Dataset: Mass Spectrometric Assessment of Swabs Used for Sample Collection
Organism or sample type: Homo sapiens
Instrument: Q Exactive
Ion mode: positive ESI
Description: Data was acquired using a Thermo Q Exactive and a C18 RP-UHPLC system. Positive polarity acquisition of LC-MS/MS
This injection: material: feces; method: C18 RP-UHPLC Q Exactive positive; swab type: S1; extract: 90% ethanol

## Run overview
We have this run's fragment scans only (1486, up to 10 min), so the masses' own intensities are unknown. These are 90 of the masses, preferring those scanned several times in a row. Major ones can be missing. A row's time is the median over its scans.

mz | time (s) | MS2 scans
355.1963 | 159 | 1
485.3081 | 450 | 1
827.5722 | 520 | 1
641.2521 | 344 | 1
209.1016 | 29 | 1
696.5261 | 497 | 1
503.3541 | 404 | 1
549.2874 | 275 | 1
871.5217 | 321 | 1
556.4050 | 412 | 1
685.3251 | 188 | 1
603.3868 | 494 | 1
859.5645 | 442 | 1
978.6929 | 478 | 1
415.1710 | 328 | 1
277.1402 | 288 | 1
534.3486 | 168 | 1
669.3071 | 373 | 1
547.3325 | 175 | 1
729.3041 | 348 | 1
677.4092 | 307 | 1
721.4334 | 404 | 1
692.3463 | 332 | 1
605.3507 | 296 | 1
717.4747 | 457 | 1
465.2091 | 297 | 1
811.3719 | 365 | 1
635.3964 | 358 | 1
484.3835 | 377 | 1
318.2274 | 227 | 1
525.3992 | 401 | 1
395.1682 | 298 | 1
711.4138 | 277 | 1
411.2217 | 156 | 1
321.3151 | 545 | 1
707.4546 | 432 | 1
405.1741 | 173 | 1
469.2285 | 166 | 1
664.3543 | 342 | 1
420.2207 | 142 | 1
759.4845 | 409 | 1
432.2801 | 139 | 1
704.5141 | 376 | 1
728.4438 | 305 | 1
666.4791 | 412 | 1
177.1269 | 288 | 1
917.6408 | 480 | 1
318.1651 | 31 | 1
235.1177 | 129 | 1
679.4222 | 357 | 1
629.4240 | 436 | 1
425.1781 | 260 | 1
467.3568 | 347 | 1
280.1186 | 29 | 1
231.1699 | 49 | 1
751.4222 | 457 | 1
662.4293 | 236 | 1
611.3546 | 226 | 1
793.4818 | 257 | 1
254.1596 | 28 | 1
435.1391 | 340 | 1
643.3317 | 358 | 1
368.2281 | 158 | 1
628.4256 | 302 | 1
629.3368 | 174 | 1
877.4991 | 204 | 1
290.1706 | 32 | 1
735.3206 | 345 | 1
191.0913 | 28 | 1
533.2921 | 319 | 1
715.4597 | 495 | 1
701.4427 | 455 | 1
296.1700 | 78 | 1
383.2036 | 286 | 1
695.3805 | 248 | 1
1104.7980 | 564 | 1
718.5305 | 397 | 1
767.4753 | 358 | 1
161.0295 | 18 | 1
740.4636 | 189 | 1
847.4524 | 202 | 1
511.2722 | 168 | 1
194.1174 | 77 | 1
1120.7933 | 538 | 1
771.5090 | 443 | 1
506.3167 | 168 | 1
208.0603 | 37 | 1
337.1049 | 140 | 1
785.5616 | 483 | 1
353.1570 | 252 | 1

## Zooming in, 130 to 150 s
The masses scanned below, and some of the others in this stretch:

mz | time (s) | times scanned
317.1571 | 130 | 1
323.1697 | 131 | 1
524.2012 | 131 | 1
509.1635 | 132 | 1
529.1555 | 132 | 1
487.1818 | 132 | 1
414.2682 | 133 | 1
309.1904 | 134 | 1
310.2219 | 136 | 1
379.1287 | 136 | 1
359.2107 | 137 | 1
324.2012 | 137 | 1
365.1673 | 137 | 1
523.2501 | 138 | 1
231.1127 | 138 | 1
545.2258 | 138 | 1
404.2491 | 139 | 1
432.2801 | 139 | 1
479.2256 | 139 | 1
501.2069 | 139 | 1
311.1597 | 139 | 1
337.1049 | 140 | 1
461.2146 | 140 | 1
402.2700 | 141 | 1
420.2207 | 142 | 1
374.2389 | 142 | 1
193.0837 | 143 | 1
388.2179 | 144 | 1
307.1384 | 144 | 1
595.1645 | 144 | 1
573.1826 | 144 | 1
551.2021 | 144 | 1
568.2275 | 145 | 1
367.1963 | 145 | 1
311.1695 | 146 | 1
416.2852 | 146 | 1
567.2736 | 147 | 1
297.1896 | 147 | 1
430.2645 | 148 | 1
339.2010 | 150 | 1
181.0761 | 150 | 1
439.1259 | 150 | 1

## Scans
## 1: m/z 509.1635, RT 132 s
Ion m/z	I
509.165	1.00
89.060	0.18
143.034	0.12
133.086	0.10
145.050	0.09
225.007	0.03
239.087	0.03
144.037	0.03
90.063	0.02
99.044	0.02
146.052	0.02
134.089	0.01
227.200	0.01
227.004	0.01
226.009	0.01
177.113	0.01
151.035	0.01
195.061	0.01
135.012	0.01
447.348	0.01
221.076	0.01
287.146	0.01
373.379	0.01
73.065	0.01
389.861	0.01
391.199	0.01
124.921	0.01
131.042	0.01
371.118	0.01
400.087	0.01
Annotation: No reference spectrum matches. Formula: undetermined. By mass alone: 99.044 C5H7O2+, 89.060 C4H9O2+. Possible markers: 89.060 (polyethylene glycol unit).

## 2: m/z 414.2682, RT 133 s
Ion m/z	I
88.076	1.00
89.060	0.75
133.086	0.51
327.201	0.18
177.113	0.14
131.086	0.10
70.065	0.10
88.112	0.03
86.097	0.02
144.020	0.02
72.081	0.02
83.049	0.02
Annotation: Ion formula probably C18H40NO9+. Confidence 0.69.
Peaks: 70.065 C4H8N+; 88.076 C4H10NO+; 89.060 C4H9O2+; 131.086 C10H11+; 327.201 C14H31O8+ (C4H9NO lost)

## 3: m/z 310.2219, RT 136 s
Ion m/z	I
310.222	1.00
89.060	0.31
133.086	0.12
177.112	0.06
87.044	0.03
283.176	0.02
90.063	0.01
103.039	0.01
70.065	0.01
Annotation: Level 4: C14H32NO6+.
Peaks: 87.044 C4H7O2+; 89.060 C4H9O2+; 310.222 C14H32NO6+ precursor

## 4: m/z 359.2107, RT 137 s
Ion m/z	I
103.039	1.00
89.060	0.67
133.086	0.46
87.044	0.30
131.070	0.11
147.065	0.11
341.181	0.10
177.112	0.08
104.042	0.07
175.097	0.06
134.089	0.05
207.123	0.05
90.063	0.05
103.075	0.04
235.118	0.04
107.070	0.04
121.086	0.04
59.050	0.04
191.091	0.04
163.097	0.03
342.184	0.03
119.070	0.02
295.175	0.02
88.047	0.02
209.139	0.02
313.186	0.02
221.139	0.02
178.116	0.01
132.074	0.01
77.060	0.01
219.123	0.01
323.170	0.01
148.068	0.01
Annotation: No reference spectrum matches. Formula: undetermined. By mass alone: 131.070 C6H11O3+, 103.039 C4H7O3+, 89.060 C4H9O2+, 87.044 C4H7O2+. Possible markers: 89.060 (polyethylene glycol unit).

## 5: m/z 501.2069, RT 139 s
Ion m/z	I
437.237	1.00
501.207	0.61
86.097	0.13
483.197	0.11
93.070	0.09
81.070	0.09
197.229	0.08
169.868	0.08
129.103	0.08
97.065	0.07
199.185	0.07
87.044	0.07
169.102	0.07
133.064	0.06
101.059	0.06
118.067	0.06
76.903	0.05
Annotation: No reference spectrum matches. Formula: undetermined. Mass differences fit H2O to 483.197. By mass alone: 169.102 C13H13+, 129.103 C6H13N2O+, 97.065 C6H9O+, 93.070 C7H9+, 87.044 C4H7O2+, 86.097 C5H12N+, 81.070 C6H9+.

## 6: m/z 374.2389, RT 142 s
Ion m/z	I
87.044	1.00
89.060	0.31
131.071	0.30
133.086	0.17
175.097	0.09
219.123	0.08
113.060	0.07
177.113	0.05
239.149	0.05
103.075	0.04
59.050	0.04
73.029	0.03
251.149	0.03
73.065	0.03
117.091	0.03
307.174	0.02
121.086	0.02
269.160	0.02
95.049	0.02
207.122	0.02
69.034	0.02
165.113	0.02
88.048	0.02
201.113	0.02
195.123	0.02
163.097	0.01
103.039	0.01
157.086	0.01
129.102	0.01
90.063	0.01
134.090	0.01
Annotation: Ion formula probably C15H36NO9+. Confidence 0.66.
Peaks: 87.044 C4H7O2+; 89.060 C4H9O2+; 103.075 C5H11O2+; 113.060 C6H9O2+; 131.071 C6H11O3+; 175.097 C8H15O4+; 239.149 C10H23O6+ (C5H13NO3 lost)
Ranked candidates for C15H32O9 [M+NH4]+: COC(O)COCCOCCOCCOCCOCCOCCO 41%; other 59%

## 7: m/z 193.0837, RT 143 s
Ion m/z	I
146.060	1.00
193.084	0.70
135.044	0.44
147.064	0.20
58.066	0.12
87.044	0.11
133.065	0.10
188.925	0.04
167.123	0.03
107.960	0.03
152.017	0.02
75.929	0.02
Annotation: Ion formula probably C9H14NaO3+. This scan alone may not settle the call.

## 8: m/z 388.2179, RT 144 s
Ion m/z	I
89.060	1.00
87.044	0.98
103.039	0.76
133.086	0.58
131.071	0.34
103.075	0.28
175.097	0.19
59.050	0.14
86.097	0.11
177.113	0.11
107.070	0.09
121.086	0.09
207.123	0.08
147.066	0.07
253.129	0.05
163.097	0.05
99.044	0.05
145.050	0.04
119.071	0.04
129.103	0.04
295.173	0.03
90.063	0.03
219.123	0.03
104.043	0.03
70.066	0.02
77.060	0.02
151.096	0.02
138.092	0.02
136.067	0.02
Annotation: Ion formula probably C15H34NO10+. Confidence 0.56.
Peaks: 59.050 C3H7O+; 87.044 C4H7O2+; 89.060 C4H9O2+; 99.044 C5H7O2+; 103.039 C4H7O3+; 103.075 C5H11O2+; 107.070 C4H11O3+; 119.071 C5H11O3+; 121.086 C5H13O3+; 131.071 C6H11O3+; 145.050 C6H9O4+; 147.066 C6H11O4+; 163.097 C7H15O4+; 175.097 C8H15O4+; 207.123 C9H19O5+ (C6H15NO5 lost); 253.129 C10H21O7+ (C5H13NO3 lost)
Ranked candidates for C15H30O10 [M+NH4]+: O=C(O)OCCOCCOCCOCCOCCOCCOCCO 11%; other 89%

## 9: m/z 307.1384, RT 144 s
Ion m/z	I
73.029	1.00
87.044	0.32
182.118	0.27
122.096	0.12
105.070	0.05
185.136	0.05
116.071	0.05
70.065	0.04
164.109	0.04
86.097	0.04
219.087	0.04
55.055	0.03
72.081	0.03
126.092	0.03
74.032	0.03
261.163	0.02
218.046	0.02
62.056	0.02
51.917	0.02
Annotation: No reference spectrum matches. Formula: undetermined. By mass alone: 122.096 C8H12N+, 105.070 C8H9+, 87.044 C4H7O2+, 73.029 C3H5O2+.

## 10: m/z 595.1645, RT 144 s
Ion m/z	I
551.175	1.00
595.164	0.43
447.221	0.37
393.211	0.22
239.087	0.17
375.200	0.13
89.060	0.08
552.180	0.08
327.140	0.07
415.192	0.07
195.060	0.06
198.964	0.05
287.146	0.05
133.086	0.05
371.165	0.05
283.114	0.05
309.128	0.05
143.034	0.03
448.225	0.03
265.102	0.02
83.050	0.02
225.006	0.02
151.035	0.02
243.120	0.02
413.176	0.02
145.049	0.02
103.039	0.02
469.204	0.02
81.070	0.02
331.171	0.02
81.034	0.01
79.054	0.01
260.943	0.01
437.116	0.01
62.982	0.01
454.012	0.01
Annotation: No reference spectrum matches. Formula: undetermined. Mass differences fit CO2 to 551.175. By mass alone: 89.060 C4H9O2+.

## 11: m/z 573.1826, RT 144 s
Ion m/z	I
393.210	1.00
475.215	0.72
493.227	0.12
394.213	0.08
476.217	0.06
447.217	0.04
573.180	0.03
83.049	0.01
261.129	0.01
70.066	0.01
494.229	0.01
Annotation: Ion formula probably C20H38NaO15S+. Confidence 0.61.
Peaks: 393.210 C16H34NaO9+ (C4H4O6S lost); 475.215 C20H36NaO11+ (H2O4S lost); 493.227 C20H38NaO12+ (SO3 lost); 573.180 C20H38NaO15S+ precursor
Ranked candidates for C20H38O15S [M+Na]+: O=C(CCC(=O)OS(=O)(=O)O)OCCOCCOCCOCCOCCOCCOCCOCCO (in silico) 8%; O=C(O)CCC(=O)OCCOCCOCCOCCOCCOCCOCCOCCOS(=O)(=O)O (in silico) 6%; other 86%

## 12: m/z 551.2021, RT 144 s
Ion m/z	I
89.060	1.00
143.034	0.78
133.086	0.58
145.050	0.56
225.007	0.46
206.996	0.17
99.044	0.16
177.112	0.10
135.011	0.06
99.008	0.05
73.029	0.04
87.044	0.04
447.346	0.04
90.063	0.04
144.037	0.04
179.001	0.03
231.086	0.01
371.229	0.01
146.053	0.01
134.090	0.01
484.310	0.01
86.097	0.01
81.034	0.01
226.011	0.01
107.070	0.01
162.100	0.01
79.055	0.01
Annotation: C20H39O15S+; most likely C20H38O15S as [M+H]+. No structure assigned. Confidence 0.71.
Peaks: 73.029 C3H5O2+; 87.044 C4H7O2+; 89.060 C4H9O2+; 99.008 C4H3O3+; 99.044 C5H7O2+; 135.011 C4H7O3S+; 143.034 C6H7O4+; 145.050 C6H9O4+; 206.996 C6H7O6S+; 225.007 C6H9O7S+
Ranked candidates for C20H38O15S [M+H]+: O=C(O)CC(C(=O)OCCOCCOCCOCCOCCOCCOCCOCCO)S(=O)(=O)O (in silico) 10%; O=C(CC(C(=O)O)S(=O)(=O)O)OCCOCCOCCOCCOCCOCCOCCOCCO (in silico) 8%; other 82%

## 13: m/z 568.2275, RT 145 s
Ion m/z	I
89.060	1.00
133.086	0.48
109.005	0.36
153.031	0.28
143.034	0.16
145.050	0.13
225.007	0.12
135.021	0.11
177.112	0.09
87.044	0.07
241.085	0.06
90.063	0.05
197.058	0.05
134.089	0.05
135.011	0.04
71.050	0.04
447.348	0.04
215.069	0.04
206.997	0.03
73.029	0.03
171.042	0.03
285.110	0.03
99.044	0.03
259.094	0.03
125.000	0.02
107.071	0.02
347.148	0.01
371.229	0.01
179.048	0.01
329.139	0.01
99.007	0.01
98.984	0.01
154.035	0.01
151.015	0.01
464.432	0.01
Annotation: Comes out with scan 12, and together they fit one molecule, C20H38O15S, as [M+H]+ there and [M+NH4]+ here. Without that clue: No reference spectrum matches. Formula: undetermined. By mass alone: 145.050 C6H9O4+, 143.034 C6H7O4+, 89.060 C4H9O2+, 87.044 C4H7O2+. Possible markers: 89.060 (polyethylene glycol unit).

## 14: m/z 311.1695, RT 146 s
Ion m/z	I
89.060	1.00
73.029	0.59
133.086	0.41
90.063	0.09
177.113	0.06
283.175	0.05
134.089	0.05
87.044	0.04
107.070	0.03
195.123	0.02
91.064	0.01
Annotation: Likely O=COCCOCCOCCOCCOCCOCCO (C13H26O8, [M+H]+). Confidence 0.71. Likely class: Carboxylic acids and derivatives.
Peaks: 73.029 C3H5O2+; 87.044 C4H7O2+; 89.060 C4H9O2+; 283.175 C12H27O7+ (CO lost)
Ranked candidates for C13H26O8 [M+H]+: O=COCCOCCOCCOCCOCCOCCO 71%; O=C(O)CCOCCOCCOCCOCCOCCO 3%; other 26%

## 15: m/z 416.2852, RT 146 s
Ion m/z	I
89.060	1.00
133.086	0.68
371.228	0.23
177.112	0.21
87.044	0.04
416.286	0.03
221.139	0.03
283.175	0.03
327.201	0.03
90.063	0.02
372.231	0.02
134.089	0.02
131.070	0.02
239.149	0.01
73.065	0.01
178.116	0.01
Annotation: C18H42NO9+; most likely C18H38O9 as [M+NH4]+. No structure assigned. Confidence 0.84. Likely class: Organooxygen compounds.
Peaks: 89.060 C4H9O2+; 371.228 C16H35O9+ (C2H7N lost); 416.286 C18H42NO9+ precursor
Ranked candidates for C18H38O9 [M+NH4]+: 3,6,9,12,15,18,21,24-octaoxahexacosan-1-ol, CCOCCOCCOCCOCCOCCOCCOCCOCCO 41%; other 59%

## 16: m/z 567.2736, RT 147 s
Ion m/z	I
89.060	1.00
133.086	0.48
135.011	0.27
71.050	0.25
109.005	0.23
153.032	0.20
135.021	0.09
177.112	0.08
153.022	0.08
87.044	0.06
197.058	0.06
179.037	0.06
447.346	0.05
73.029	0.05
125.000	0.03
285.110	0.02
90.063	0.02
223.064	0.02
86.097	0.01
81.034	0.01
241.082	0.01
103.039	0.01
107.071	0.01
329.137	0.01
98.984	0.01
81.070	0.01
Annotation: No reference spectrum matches. Formula: undetermined. By mass alone: 89.060 C4H9O2+, 87.044 C4H7O2+, 71.050 C4H7O+. Possible markers: 89.060 (polyethylene glycol unit).

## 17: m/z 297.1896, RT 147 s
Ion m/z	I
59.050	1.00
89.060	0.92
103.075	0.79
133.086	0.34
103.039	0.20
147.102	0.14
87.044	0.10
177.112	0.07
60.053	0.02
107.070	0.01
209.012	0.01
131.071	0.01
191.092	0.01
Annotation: Likely hexaethylene glycol monomethyl ether, COCCOCCOCCOCCOCCOCCO (C13H28O7, [M+H]+). Confidence 0.71.
Peaks: 59.050 C3H7O+; 87.044 C4H7O2+; 89.060 C4H9O2+; 103.039 C4H7O3+; 103.075 C5H11O2+ (C8H18O5 lost); 147.102 C7H15O3+ (C6H14O4 lost)
Ranked candidates for C13H28O7 [M+H]+: hexaethylene glycol monomethyl ether, COCCOCCOCCOCCOCCOCCO 71%; other 29%

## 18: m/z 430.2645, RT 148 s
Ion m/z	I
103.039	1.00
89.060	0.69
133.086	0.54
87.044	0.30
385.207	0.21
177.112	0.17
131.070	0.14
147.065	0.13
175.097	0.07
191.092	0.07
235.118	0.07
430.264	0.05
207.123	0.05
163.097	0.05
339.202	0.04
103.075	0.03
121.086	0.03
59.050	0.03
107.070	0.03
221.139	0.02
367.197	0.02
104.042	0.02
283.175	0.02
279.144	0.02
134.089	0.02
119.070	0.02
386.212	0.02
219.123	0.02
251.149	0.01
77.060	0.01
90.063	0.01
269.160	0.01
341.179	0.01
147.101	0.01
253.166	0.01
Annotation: Tentatively CCOC(=O)COCCOCCOCCOCCOCCOCCOCCO (C18H36O10, [M+NH4]+). Confidence 0.69. Likely class: Carboxylic acids and derivatives.
Peaks: 87.044 C4H7O2+; 89.060 C4H9O2+; 103.039 C4H7O3+; 131.070 C6H11O3+; 147.065 C6H11O4+; 163.097 C7H15O4+; 175.097 C8H15O4+; 191.092 C8H15O5+; 207.123 C9H19O5+; 235.118 C10H19O6+; 339.202 C15H31O8+ (C3H9NO2 lost); 385.207 C16H33O10+ (C2H7N lost); 430.264 C18H40NO10+ precursor
Ranked candidates for C18H36O10 [M+NH4]+: CCOC(=O)COCCOCCOCCOCCOCCOCCOCCO 69%; COC(=O)CCOCCOCCOCCOCCOCCOCCOCCO 5%; other 26%

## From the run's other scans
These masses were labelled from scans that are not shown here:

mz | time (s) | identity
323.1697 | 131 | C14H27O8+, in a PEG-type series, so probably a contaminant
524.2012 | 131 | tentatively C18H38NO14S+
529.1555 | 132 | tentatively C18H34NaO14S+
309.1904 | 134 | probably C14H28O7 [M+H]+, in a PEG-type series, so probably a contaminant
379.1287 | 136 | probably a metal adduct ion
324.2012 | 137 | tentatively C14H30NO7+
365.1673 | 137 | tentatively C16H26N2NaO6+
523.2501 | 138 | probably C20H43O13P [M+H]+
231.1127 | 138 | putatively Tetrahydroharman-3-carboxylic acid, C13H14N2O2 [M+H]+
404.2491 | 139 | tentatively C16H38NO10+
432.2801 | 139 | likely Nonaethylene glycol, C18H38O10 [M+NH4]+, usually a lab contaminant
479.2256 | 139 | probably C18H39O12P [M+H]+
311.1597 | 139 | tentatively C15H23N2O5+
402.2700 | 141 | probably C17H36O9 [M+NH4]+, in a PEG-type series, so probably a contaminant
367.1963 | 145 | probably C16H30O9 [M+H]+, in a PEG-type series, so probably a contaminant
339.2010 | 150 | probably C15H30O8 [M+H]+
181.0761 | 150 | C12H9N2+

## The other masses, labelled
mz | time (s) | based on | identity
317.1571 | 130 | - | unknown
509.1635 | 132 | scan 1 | unknown
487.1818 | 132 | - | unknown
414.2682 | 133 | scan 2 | tentatively C18H40NO9+
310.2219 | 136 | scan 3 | C14H32NO6+
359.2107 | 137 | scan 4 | unknown
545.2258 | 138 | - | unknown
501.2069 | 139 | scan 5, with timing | probably [M+Na]+ of the molecule that gives 479.2256 (C18H39O12P)
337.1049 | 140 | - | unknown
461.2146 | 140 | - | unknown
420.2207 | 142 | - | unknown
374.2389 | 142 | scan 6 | tentatively C15H36NO9+
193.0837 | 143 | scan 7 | tentatively C9H14NaO3+
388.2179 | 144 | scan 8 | tentatively C15H34NO10+
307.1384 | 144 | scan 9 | unknown
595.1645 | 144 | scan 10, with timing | probably [M+2Na-H]+ of the molecule that gives 551.2021 (C20H38O15S)
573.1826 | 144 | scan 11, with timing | probably [M+Na]+ of the molecule that gives 551.2021 (C20H38O15S)
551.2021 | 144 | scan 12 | probably C20H38O15S [M+H]+
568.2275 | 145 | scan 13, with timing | probably [M+NH4]+ of the molecule that gives 551.2021 (C20H38O15S)
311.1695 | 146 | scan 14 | likely O=COCCOCCOCCOCCOCCOCCO, C13H26O8 [M+H]+, usually a lab contaminant
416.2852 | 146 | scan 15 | probably C18H38O9 [M+NH4]+, in a PEG-type series, so probably a contaminant
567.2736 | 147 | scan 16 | unknown
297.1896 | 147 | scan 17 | likely hexaethylene glycol monomethyl ether, C13H28O7 [M+H]+, usually a lab contaminant
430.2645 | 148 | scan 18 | tentatively CCOC(=O)COCCOCCOCCOCCOCCOCCOCCO, C18H36O10 [M+NH4]+, usually a lab contaminant
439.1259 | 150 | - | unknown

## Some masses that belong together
- At 139 s, 2 masses probably come from one molecule, C18H39O12P: 479.2256 [M+H]+ and 501.2069 [M+Na]+.
- At 144 s, 4 masses probably come from one molecule, C20H38O15S: 551.2021 [M+H]+, 573.1826 [M+Na]+, 568.2275 [M+NH4]+ and 595.1645 [M+2Na-H]+.